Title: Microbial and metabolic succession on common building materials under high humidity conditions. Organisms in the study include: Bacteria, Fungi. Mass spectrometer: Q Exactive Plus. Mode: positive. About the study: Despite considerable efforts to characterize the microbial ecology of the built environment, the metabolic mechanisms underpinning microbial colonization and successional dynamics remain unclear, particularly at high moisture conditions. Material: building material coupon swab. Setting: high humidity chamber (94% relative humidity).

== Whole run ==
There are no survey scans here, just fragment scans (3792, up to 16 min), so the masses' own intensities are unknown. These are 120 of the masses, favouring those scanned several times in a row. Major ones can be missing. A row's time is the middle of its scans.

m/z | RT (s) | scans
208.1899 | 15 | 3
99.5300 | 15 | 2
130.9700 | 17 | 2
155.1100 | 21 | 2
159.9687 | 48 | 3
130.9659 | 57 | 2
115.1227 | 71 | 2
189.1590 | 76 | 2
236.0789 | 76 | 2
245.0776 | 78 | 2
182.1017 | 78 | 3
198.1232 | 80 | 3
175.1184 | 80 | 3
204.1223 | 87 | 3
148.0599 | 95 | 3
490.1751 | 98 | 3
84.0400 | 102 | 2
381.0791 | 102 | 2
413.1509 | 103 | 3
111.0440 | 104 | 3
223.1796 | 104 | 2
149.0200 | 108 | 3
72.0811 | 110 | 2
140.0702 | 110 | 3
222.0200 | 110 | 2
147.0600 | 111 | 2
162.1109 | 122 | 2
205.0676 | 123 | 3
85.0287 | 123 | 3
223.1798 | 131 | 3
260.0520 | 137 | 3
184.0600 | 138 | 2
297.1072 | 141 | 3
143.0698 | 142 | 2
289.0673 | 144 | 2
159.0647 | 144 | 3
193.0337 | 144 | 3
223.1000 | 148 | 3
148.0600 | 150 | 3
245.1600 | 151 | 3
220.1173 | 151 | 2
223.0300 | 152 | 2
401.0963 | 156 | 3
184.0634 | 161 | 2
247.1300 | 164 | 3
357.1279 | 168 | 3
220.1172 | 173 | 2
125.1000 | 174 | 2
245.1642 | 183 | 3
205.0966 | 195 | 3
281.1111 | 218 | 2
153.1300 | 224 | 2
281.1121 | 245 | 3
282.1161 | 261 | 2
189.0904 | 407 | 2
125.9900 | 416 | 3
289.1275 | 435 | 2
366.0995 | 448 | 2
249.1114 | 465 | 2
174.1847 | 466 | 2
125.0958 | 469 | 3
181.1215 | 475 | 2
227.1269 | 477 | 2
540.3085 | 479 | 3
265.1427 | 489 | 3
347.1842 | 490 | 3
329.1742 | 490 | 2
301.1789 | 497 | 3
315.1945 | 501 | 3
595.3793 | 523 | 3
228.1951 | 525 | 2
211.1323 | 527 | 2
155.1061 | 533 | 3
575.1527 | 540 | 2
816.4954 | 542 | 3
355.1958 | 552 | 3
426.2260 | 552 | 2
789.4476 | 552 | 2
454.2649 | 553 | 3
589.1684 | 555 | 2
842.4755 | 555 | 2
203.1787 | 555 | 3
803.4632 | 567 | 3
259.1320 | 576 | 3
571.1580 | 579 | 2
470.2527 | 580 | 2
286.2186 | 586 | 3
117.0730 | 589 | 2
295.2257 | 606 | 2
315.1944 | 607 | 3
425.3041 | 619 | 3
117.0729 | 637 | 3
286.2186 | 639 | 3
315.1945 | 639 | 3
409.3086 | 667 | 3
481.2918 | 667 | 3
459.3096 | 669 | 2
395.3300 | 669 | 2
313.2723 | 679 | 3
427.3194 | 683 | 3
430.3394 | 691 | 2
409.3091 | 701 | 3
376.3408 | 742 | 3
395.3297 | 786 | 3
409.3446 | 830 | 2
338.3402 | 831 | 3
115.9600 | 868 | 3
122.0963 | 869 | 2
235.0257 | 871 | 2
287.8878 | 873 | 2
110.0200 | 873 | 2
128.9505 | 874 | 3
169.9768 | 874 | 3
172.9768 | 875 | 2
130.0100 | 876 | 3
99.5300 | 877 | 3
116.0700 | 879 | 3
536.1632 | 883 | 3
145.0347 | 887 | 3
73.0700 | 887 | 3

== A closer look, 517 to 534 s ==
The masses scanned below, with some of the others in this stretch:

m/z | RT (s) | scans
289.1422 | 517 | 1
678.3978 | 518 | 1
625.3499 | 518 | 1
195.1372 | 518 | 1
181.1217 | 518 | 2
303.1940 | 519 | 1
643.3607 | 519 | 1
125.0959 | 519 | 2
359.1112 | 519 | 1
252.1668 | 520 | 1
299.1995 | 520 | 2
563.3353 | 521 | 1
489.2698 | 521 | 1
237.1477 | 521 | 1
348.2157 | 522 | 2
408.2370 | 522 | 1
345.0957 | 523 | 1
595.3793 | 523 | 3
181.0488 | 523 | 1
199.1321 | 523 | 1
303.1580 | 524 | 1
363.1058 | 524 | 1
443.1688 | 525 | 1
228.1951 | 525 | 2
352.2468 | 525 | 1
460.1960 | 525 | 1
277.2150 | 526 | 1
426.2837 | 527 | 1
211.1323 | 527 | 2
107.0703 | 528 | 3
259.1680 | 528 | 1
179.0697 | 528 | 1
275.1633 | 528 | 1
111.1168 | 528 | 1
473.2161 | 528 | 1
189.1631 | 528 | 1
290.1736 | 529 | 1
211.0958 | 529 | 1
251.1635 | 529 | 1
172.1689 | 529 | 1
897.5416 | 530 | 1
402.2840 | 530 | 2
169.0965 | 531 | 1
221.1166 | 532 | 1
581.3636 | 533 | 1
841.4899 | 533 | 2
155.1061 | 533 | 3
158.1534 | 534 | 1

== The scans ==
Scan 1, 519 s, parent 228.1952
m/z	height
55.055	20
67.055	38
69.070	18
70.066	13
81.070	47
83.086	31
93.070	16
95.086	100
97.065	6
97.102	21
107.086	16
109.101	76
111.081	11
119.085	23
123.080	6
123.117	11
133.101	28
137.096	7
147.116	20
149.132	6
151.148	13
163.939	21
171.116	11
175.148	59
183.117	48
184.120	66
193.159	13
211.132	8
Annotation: [M+H]+ of C13H25NO2; a weak lead is 13-aminotridec-8-enoic acid, NCCCCC=CCCCCCCC(=O)O or something close to it. Estimated probability 0.63. Class: Fatty Acyls.
Annotated peaks:
m/z 55.055 C4H7+
m/z 67.055 C5H7+
m/z 69.070 C5H9+
m/z 70.066 C4H8N+
m/z 81.070 C6H9+
m/z 83.086 C6H11+
m/z 93.070 C7H9+
m/z 95.086 C7H11+
m/z 97.065 C6H9O+
m/z 97.102 C7H13+
m/z 107.086 C8H11+
m/z 109.101 C8H13+
m/z 111.081 C7H11O+
m/z 119.085 C9H11+
m/z 123.080 C8H11O+
m/z 123.117 C9H15+
m/z 133.101 C10H13+
m/z 147.116 C11H15+
m/z 149.132 C11H17+
m/z 151.148 C11H19+ loss of C2H7NO2
m/z 175.148 C13H19+ loss of 2 H2O + NH3
m/z 193.159 C13H21O+ loss of H2O + NH3

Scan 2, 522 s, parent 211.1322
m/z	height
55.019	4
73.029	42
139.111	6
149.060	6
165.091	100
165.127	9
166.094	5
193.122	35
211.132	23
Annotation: Composition C12H19O3+; not identified further. Estimated probability 1.00.
Annotated peaks:
m/z 55.019 C3H3O+
m/z 73.029 C3H5O2+
m/z 139.111 C9H15O+ loss of C3H4O2
m/z 149.060 C9H9O2+
m/z 165.091 C10H13O2+ loss of C2H6O
m/z 165.127 C11H17O+ loss of CH2O2
m/z 193.122 C12H17O2+ loss of H2O
m/z 211.132 C12H19O3+ precursor

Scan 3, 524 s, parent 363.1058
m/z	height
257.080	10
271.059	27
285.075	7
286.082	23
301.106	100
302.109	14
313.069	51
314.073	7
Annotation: Likely formula C18H18O8 ([M+H]+, ion C18H19O8+). Estimated probability 1.00. Class: Benzene and substituted derivatives.
Ranked candidates for C18H18O8 [M+H]+:
COC(=O)c1cc(OC)cc(OC)c1Oc1cc(C)cc(O)c1C(=O)O (in silico) (6%)
8'-O-methylasterric acid, COC(=O)c1cc(O)cc(OC)c1Oc1cc(C)cc(OC)c1C(=O)O (5%)
other (89%)
Annotated peaks:
m/z 257.080 C15H13O4+
m/z 271.059 C15H11O5+ loss of C3H8O3
m/z 285.075 C16H13O5+ loss of C2H6O3
m/z 286.082 C16H14O5+•
m/z 301.106 C17H17O5+ loss of CH2O3
m/z 313.069 C17H13O6+

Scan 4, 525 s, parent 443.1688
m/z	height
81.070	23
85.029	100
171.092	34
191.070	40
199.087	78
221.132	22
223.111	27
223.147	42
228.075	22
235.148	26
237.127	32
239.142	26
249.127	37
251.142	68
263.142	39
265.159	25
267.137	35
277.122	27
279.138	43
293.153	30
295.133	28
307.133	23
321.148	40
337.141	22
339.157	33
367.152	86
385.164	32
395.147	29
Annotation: [M+H]+ of C24H26O8; probably berkeleyacetal C, CC1OC2OC(=O)C3(C)CC4C5(CO5)C5=CC(=O)OC(C)(C)C5=CC(=O)C4(C)C(C1=O)C23 or a near isomer. Estimated probability 0.77. Class: Furopyrans.
Ranked candidates for C24H26O8 [M+H]+:
berkeleyacetal C, CC1OC2OC(=O)C3(C)CC4C5(CO5)C5=CC(=O)OC(C)(C)C5=CC(=O)C4(C)C(C1=O)C23 (44%)
other (56%)
Annotated peaks:
m/z 81.070 C6H9+
m/z 85.029 C4H5O2+
m/z 191.070 C11H11O3+
m/z 221.132 C17H17+
m/z 223.111 C16H15O+
m/z 235.148 C18H19+
m/z 237.127 C17H17O+
m/z 239.142 C17H19O+
m/z 249.127 C18H17O+
m/z 251.142 C18H19O+
m/z 263.142 C19H19O+
m/z 265.159 C19H21O+
m/z 267.137 C18H19O2+
m/z 277.122 C19H17O2+
m/z 279.138 C19H19O2+
m/z 293.153 C20H21O2+
m/z 295.133 C19H19O3+
m/z 307.133 C20H19O3+
m/z 321.148 C21H21O3+
m/z 367.152 C22H23O5+ loss of C2H4O3
m/z 385.164 C22H25O6+ loss of C2H2O2
m/z 395.147 C23H23O6+ loss of CH4O2

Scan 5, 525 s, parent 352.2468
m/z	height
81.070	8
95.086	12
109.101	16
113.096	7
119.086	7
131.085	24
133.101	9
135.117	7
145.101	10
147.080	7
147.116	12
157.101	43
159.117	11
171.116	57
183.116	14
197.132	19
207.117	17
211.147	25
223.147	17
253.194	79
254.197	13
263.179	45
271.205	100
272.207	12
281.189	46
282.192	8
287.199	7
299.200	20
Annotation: Likely formula C20H30O4 ([M+NH4]+, ion C20H34NO4+). Estimated probability 0.98.
Annotated peaks:
m/z 81.070 C6H9+
m/z 95.086 C7H11+
m/z 109.101 C8H13+
m/z 113.096 C7H13O+
m/z 119.086 C9H11+
m/z 131.085 C10H11+
m/z 133.101 C10H13+
m/z 135.117 C10H15+
m/z 145.101 C11H13+
m/z 147.080 C10H11O+
m/z 147.116 C11H15+
m/z 157.101 C12H13+
m/z 159.117 C12H15+
m/z 171.116 C13H15+
m/z 183.116 C14H15+
m/z 223.147 C17H19+
m/z 253.194 C19H25+
m/z 263.179 C20H23+
m/z 271.205 C19H27O+
m/z 281.189 C20H25O+
m/z 287.199 C19H27O2+
m/z 299.200 C20H27O2+ loss of 2 H2O + NH3

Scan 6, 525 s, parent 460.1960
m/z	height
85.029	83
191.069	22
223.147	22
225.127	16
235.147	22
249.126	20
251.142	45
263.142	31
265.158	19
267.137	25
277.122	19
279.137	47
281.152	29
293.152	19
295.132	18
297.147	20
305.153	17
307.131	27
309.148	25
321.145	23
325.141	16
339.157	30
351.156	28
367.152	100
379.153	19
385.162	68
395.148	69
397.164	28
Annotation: Elutes with scan 4, and together they fit one molecule, C24H26O8, as [M+H]+ there and [M+NH4]+ here. Going by this scan only: Reads as calcium adduct ion (CaC18H34N3O8+). Estimated probability 0.59.

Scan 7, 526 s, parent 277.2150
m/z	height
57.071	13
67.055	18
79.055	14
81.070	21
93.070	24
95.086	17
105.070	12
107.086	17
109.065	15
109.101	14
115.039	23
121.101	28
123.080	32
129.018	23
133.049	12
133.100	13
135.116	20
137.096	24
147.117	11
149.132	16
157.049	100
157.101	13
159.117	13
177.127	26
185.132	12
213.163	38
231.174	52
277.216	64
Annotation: Composition C18H29O2+; not identified further. Estimated probability 0.98.
Annotated peaks:
m/z 57.071 C4H9+
m/z 67.055 C5H7+
m/z 79.055 C6H7+
m/z 81.070 C6H9+
m/z 93.070 C7H9+
m/z 95.086 C7H11+
m/z 105.070 C8H9+
m/z 107.086 C8H11+
m/z 109.065 C7H9O+
m/z 109.101 C8H13+
m/z 121.101 C9H13+
m/z 123.080 C8H11O+
m/z 133.100 C10H13+
m/z 135.116 C10H15+
m/z 137.096 C9H13O+
m/z 147.117 C11H15+
m/z 149.132 C11H17+
m/z 159.117 C12H15+
m/z 177.127 C12H17O+
m/z 213.163 C16H21+
m/z 231.174 C16H23O+ loss of C2H6O
m/z 277.216 C18H29O2+ precursor

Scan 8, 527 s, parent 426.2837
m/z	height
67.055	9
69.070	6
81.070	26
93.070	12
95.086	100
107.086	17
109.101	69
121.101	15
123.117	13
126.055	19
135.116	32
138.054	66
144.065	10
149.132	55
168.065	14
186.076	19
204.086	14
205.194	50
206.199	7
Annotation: Likely formula C23H39NO6 ([M+H]+, ion C23H40NO6+). Estimated probability 0.84.
Ranked candidates for C23H39NO6 [M+H]+:
Brasilane A, CC(=O)NC1C(OCC(C)=C2CC(C)(C)CC3C(C)CCC23)OC(CO)C(O)C1O (10%)
CC(=O)NC1C(OCC2=C(C)CCC3C(C)(C)CCCC23C)OC(CO)C(O)C1O (in silico) (7%)
Trichaspside A, CC(=O)NC1C(OC2(C)C=CC(C(C)CCC=C(C)C)CC2)OC(CO)C(O)C1O (3%)
C=C1CCCC2(C)CCC(C(C)C)C(OC3OC(CO)C(O)C(O)C3NC(C)=O)C12 (in silico) (3%)
other (77%)
Annotated peaks:
m/z 67.055 C5H7+
m/z 69.070 C5H9+
m/z 81.070 C6H9+
m/z 93.070 C7H9+
m/z 95.086 C7H11+
m/z 107.086 C8H11+
m/z 109.101 C8H13+
m/z 121.101 C9H13+
m/z 123.117 C9H15+
m/z 126.055 C6H8NO2+
m/z 135.116 C10H15+
m/z 138.054 C7H8NO2+
m/z 144.065 C6H10NO3+
m/z 149.132 C11H17+
m/z 168.065 C8H10NO3+
m/z 186.076 C8H12NO4+
m/z 204.086 C8H14NO5+
m/z 205.194 C15H25+

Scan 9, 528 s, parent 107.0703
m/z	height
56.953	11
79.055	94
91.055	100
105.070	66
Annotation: Ion formula probably C4H11O3+. Some main peaks are unassigned, so the spectrum may be mixed.

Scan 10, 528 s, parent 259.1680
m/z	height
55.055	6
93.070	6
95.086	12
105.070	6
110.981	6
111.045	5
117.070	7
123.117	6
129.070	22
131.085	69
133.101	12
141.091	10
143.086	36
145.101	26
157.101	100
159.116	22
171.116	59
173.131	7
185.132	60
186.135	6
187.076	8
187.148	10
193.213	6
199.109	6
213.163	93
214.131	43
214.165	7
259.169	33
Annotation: Composition C17H23O2+; not identified further. Estimated probability 1.00.
Annotated peaks:
m/z 55.055 C4H7+
m/z 93.070 C7H9+
m/z 95.086 C7H11+
m/z 105.070 C8H9+
m/z 111.045 C6H7O2+
m/z 117.070 C9H9+
m/z 123.117 C9H15+
m/z 129.070 C10H9+
m/z 131.085 C10H11+
m/z 133.101 C10H13+
m/z 141.091 C8H13O2+
m/z 143.086 C11H11+
m/z 145.101 C11H13+
m/z 157.101 C12H13+
m/z 159.116 C12H15+
m/z 171.116 C13H15+ loss of C4H8O2
m/z 173.131 C13H17+ loss of C4H6O2
m/z 185.132 C14H17+ loss of C3H6O2
m/z 187.076 C12H11O2+ loss of C5H12
m/z 187.148 C14H19+ loss of C3H4O2
m/z 213.163 C16H21+ loss of CH2O2
m/z 259.169 C17H23O2+ precursor

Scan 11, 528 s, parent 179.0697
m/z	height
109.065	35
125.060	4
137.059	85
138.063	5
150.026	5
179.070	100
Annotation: Composition C10H11O3+; not identified further. Possibly formed in the source. Estimated probability 1.00.
Annotated peaks:
m/z 109.065 C7H9O+ loss of C3H2O2
m/z 125.060 C7H9O2+ loss of C3H2O
m/z 137.059 C8H9O2+ loss of C2H2O
m/z 179.070 C10H11O3+ precursor

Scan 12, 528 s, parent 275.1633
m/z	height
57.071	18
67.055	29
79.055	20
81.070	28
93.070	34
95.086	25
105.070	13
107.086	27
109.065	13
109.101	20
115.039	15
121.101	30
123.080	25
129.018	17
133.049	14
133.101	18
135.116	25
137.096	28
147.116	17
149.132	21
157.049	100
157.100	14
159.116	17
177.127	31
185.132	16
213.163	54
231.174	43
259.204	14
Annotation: Ion formula probably C17H23O3+. Estimated probability 0.81.
Annotated peaks:
m/z 57.071 C4H9+
m/z 67.055 C5H7+
m/z 79.055 C6H7+
m/z 81.070 C6H9+
m/z 93.070 C7H9+
m/z 95.086 C7H11+
m/z 105.070 C8H9+
m/z 107.086 C8H11+
m/z 109.065 C7H9O+
m/z 109.101 C8H13+
m/z 115.039 C5H7O3+
m/z 121.101 C9H13+
m/z 123.080 C8H11O+
m/z 133.101 C10H13+
m/z 135.116 C10H15+
m/z 137.096 C9H13O+
m/z 147.116 C11H15+
m/z 149.132 C11H17+
m/z 157.100 C12H13+
m/z 159.116 C12H15+
m/z 177.127 C12H17O+ loss of C5H6O2
m/z 185.132 C14H17+ loss of C3H6O3
m/z 213.163 C16H21+ loss of CH2O3
m/z 231.174 C16H23O+ loss of CO2

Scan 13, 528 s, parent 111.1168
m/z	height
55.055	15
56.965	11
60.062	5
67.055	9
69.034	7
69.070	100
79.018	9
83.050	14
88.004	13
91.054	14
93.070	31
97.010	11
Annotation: Composition C8H15+; not identified further. Estimated probability 1.00.
Annotated peaks:
m/z 55.055 C4H7+ loss of C4H8
m/z 67.055 C5H7+ loss of C3H8
m/z 69.070 C5H9+ loss of C3H6

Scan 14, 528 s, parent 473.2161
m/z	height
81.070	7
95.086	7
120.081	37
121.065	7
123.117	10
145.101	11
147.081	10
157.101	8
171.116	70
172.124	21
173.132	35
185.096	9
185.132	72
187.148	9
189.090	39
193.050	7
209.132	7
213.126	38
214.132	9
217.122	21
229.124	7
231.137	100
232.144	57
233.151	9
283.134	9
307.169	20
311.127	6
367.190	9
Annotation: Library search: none. No formula scored well. Fragments with one fitting formula: 173.132 C13H17+, 171.116 C13H15+, 157.101 C12H13+, 145.101 C11H13+, 123.117 C9H15+, 121.065 C8H9O+, 120.081 C8H10N+, 95.086 C7H11+, 81.070 C6H9+.

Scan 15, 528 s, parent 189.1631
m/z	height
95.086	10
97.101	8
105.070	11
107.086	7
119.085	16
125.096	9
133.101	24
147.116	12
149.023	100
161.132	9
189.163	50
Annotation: Composition C14H21+; not identified further.

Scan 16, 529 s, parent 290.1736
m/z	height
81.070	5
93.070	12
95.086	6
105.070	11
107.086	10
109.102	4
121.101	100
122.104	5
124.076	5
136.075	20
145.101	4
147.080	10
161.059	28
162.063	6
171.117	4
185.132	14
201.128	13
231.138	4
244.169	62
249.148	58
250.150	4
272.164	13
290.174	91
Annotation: Composition C17H24NO3+; not identified further. Estimated probability 0.99.
Annotated peaks:
m/z 81.070 C6H9+
m/z 93.070 C7H9+
m/z 95.086 C7H11+
m/z 105.070 C8H9+
m/z 107.086 C8H11+
m/z 109.102 C8H13+
m/z 121.101 C9H13+
m/z 124.076 C7H10NO+
m/z 136.075 C8H10NO+
m/z 145.101 C11H13+
m/z 147.080 C10H11O+
m/z 161.059 C10H9O2+
m/z 171.117 C13H15+
m/z 185.132 C14H17+
m/z 201.128 C14H17O+ loss of C3H7NO2
m/z 231.138 C15H19O2+ loss of C2H5NO
m/z 244.169 C16H22NO+ loss of CH2O2
m/z 249.148 C15H21O3+ loss of C2H3N
m/z 272.164 C17H22NO2+ loss of H2O
m/z 290.174 C17H24NO3+ precursor

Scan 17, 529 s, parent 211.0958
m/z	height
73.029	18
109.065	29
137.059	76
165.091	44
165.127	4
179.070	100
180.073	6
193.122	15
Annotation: [M+H]+ of C11H14O4; best candidate, uncertain: methyl 3-p-anisoloxypropionate, COC(=O)CCOc1ccc(OC)cc1. Estimated probability 0.67.
Ranked candidates for C11H14O4 [M+H]+:
methyl 3-p-anisoloxypropionate, COC(=O)CCOc1ccc(OC)cc1 (67%)
Dimethyl carbate, COC(=O)C1C2C=CC(C2)C1C(=O)OC (11%)
other (22%)
Annotated peaks:
m/z 73.029 C3H5O2+
m/z 109.065 C7H9O+
m/z 137.059 C8H9O2+ loss of C3H6O2
m/z 165.091 C10H13O2+ loss of CH2O2
m/z 179.070 C10H11O3+ loss of CH4O

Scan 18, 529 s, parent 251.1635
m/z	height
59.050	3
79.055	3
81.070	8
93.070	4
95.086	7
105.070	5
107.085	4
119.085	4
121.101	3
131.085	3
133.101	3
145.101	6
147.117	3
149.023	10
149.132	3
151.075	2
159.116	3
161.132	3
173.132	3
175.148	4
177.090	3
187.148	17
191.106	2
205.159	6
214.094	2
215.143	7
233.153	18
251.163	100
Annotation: Likely formula C15H22O3 ([M+H]+, ion C15H23O3+). Estimated probability 0.93. Class: Prenol lipids.
Annotated peaks:
m/z 59.050 C3H7O+
m/z 79.055 C6H7+
m/z 81.070 C6H9+
m/z 93.070 C7H9+
m/z 95.086 C7H11+
m/z 105.070 C8H9+
m/z 107.085 C8H11+
m/z 119.085 C9H11+
m/z 121.101 C9H13+
m/z 131.085 C10H11+
m/z 133.101 C10H13+
m/z 145.101 C11H13+
m/z 147.117 C11H15+
m/z 149.132 C11H17+
m/z 151.075 C9H11O2+
m/z 159.116 C12H15+ loss of C3H8O3
m/z 161.132 C12H17+ loss of C3H6O3
m/z 173.132 C13H17+ loss of C2H6O3
m/z 175.148 C13H19+ loss of C2H4O3
m/z 177.090 C11H13O2+ loss of C4H10O
m/z 187.148 C14H19+ loss of CH2O2 + H2O
m/z 191.106 C12H15O2+ loss of C3H8O
m/z 205.159 C14H21O+ loss of CH2O2
m/z 215.143 C15H19O+ loss of 2 H2O
m/z 233.153 C15H21O2+ loss of H2O
m/z 251.163 C15H23O3+ precursor

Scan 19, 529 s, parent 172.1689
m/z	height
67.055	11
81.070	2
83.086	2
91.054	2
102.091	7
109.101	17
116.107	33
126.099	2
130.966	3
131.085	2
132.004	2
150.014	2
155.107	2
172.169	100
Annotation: Likely formula C10H21NO ([M+H]+, ion C10H22NO+). Estimated probability 0.95.
Annotated peaks:
m/z 67.055 C5H7+
m/z 81.070 C6H9+
m/z 83.086 C6H11+ loss of C4H11NO
m/z 102.091 C5H12NO+ loss of C5H10
m/z 109.101 C8H13+
m/z 116.107 C6H14NO+ loss of C4H8
m/z 172.169 C10H22NO+ precursor

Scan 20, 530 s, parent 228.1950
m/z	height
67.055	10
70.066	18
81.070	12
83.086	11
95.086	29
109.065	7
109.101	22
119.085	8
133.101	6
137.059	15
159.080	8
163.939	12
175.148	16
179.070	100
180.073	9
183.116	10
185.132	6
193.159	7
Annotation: Composition C13H26NO2+; not identified further. Some main peaks are unassigned, so the spectrum may be mixed.

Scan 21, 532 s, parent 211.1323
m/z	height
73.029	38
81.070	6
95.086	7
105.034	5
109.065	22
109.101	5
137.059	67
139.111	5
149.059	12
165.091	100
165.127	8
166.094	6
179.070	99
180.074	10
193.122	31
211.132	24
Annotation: Likely formula C12H18O3 ([M+H]+, ion C12H19O3+). Estimated probability 0.95.
Annotated peaks:
m/z 73.029 C3H5O2+
m/z 81.070 C6H9+
m/z 95.086 C7H11+
m/z 105.034 C7H5O+
m/z 109.065 C7H9O+
m/z 109.101 C8H13+
m/z 137.059 C8H9O2+ loss of C4H10O
m/z 139.111 C9H15O+ loss of C3H4O2
m/z 149.059 C9H9O2+
m/z 165.091 C10H13O2+ loss of C2H6O
m/z 165.127 C11H17O+ loss of CH2O2
m/z 193.122 C12H17O2+ loss of H2O
m/z 211.132 C12H19O3+ precursor

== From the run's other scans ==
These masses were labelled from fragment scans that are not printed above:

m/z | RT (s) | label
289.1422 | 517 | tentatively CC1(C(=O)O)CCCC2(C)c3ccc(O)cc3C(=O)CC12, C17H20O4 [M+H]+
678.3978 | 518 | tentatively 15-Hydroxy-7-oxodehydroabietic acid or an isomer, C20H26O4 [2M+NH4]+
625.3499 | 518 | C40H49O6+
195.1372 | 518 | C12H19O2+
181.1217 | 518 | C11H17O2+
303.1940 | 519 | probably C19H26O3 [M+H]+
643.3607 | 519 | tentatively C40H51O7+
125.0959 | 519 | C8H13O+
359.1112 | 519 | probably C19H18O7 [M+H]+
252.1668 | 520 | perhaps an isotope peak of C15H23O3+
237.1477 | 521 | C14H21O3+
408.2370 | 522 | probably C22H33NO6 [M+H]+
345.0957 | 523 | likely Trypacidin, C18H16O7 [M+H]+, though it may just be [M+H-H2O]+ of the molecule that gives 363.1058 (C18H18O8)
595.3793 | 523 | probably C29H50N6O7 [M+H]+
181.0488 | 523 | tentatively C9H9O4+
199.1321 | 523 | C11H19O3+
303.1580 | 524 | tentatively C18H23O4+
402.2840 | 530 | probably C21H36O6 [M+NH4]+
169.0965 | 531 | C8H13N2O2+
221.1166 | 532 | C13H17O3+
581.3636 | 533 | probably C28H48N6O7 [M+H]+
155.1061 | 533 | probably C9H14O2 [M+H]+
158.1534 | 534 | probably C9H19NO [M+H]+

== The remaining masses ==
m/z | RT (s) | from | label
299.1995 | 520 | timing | probably [M+H-2H2O]+ of the molecule that gives 352.2468 (C20H30O4)
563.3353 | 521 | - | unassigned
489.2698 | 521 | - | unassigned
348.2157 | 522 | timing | probably [M+NH4]+ of the molecule that gives 678.3978 (tentatively 15-Hydroxy-7-oxodehydroabietic acid or an isomer)
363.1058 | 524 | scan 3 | probably C18H18O8 [M+H]+
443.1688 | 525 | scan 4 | likely berkeleyacetal C or an isomer, C24H26O8 [M+H]+
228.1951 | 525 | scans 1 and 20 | tentatively 13-aminotridec-8-enoic acid or an isomer, C13H25NO2 [M+H]+
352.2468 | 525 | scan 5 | probably C20H30O4 [M+NH4]+
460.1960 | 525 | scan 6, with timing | probably [M+NH4]+ of the molecule that gives 443.1688 (likely berkeleyacetal C or an isomer)
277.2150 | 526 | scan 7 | C18H29O2+
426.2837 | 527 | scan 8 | probably C23H39NO6 [M+H]+
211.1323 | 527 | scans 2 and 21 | probably C12H18O3 [M+H]+
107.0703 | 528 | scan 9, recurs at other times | tentatively C4H11O3+ (the spectrum may be mixed) (perhaps background, or a peak's tail)
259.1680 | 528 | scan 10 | C17H23O2+
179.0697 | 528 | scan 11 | C10H11O3+
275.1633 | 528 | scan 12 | tentatively C17H23O3+
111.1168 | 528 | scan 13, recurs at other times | C8H15+ (perhaps background, or a peak's tail)
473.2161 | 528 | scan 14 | unassigned
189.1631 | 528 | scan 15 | probably C14H21+
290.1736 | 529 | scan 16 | C17H24NO3+
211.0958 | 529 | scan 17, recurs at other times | tentatively methyl 3-p-anisoloxypropionate, C11H14O4 [M+H]+ (perhaps background, or a peak's tail)
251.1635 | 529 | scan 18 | probably C15H22O3 [M+H]+
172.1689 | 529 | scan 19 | probably C10H21NO [M+H]+
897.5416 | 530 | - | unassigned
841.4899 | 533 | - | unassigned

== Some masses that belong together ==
- At 518 s, 2 masses probably come from one molecule, tentatively 15-Hydroxy-7-oxodehydroabietic acid or an isomer (C20H26O4): 678.3978 [2M+NH4]+ and 348.2157 [M+NH4]+.
- At 525 s, 2 masses probably come from one molecule, likely berkeleyacetal C or an isomer (C24H26O8): 443.1688 [M+H]+ and 460.1960 [M+NH4]+.
- At 525 s, 2 masses probably come from one molecule, C20H30O4: 352.2468 [M+NH4]+ and 299.1995 [M+H-2H2O]+.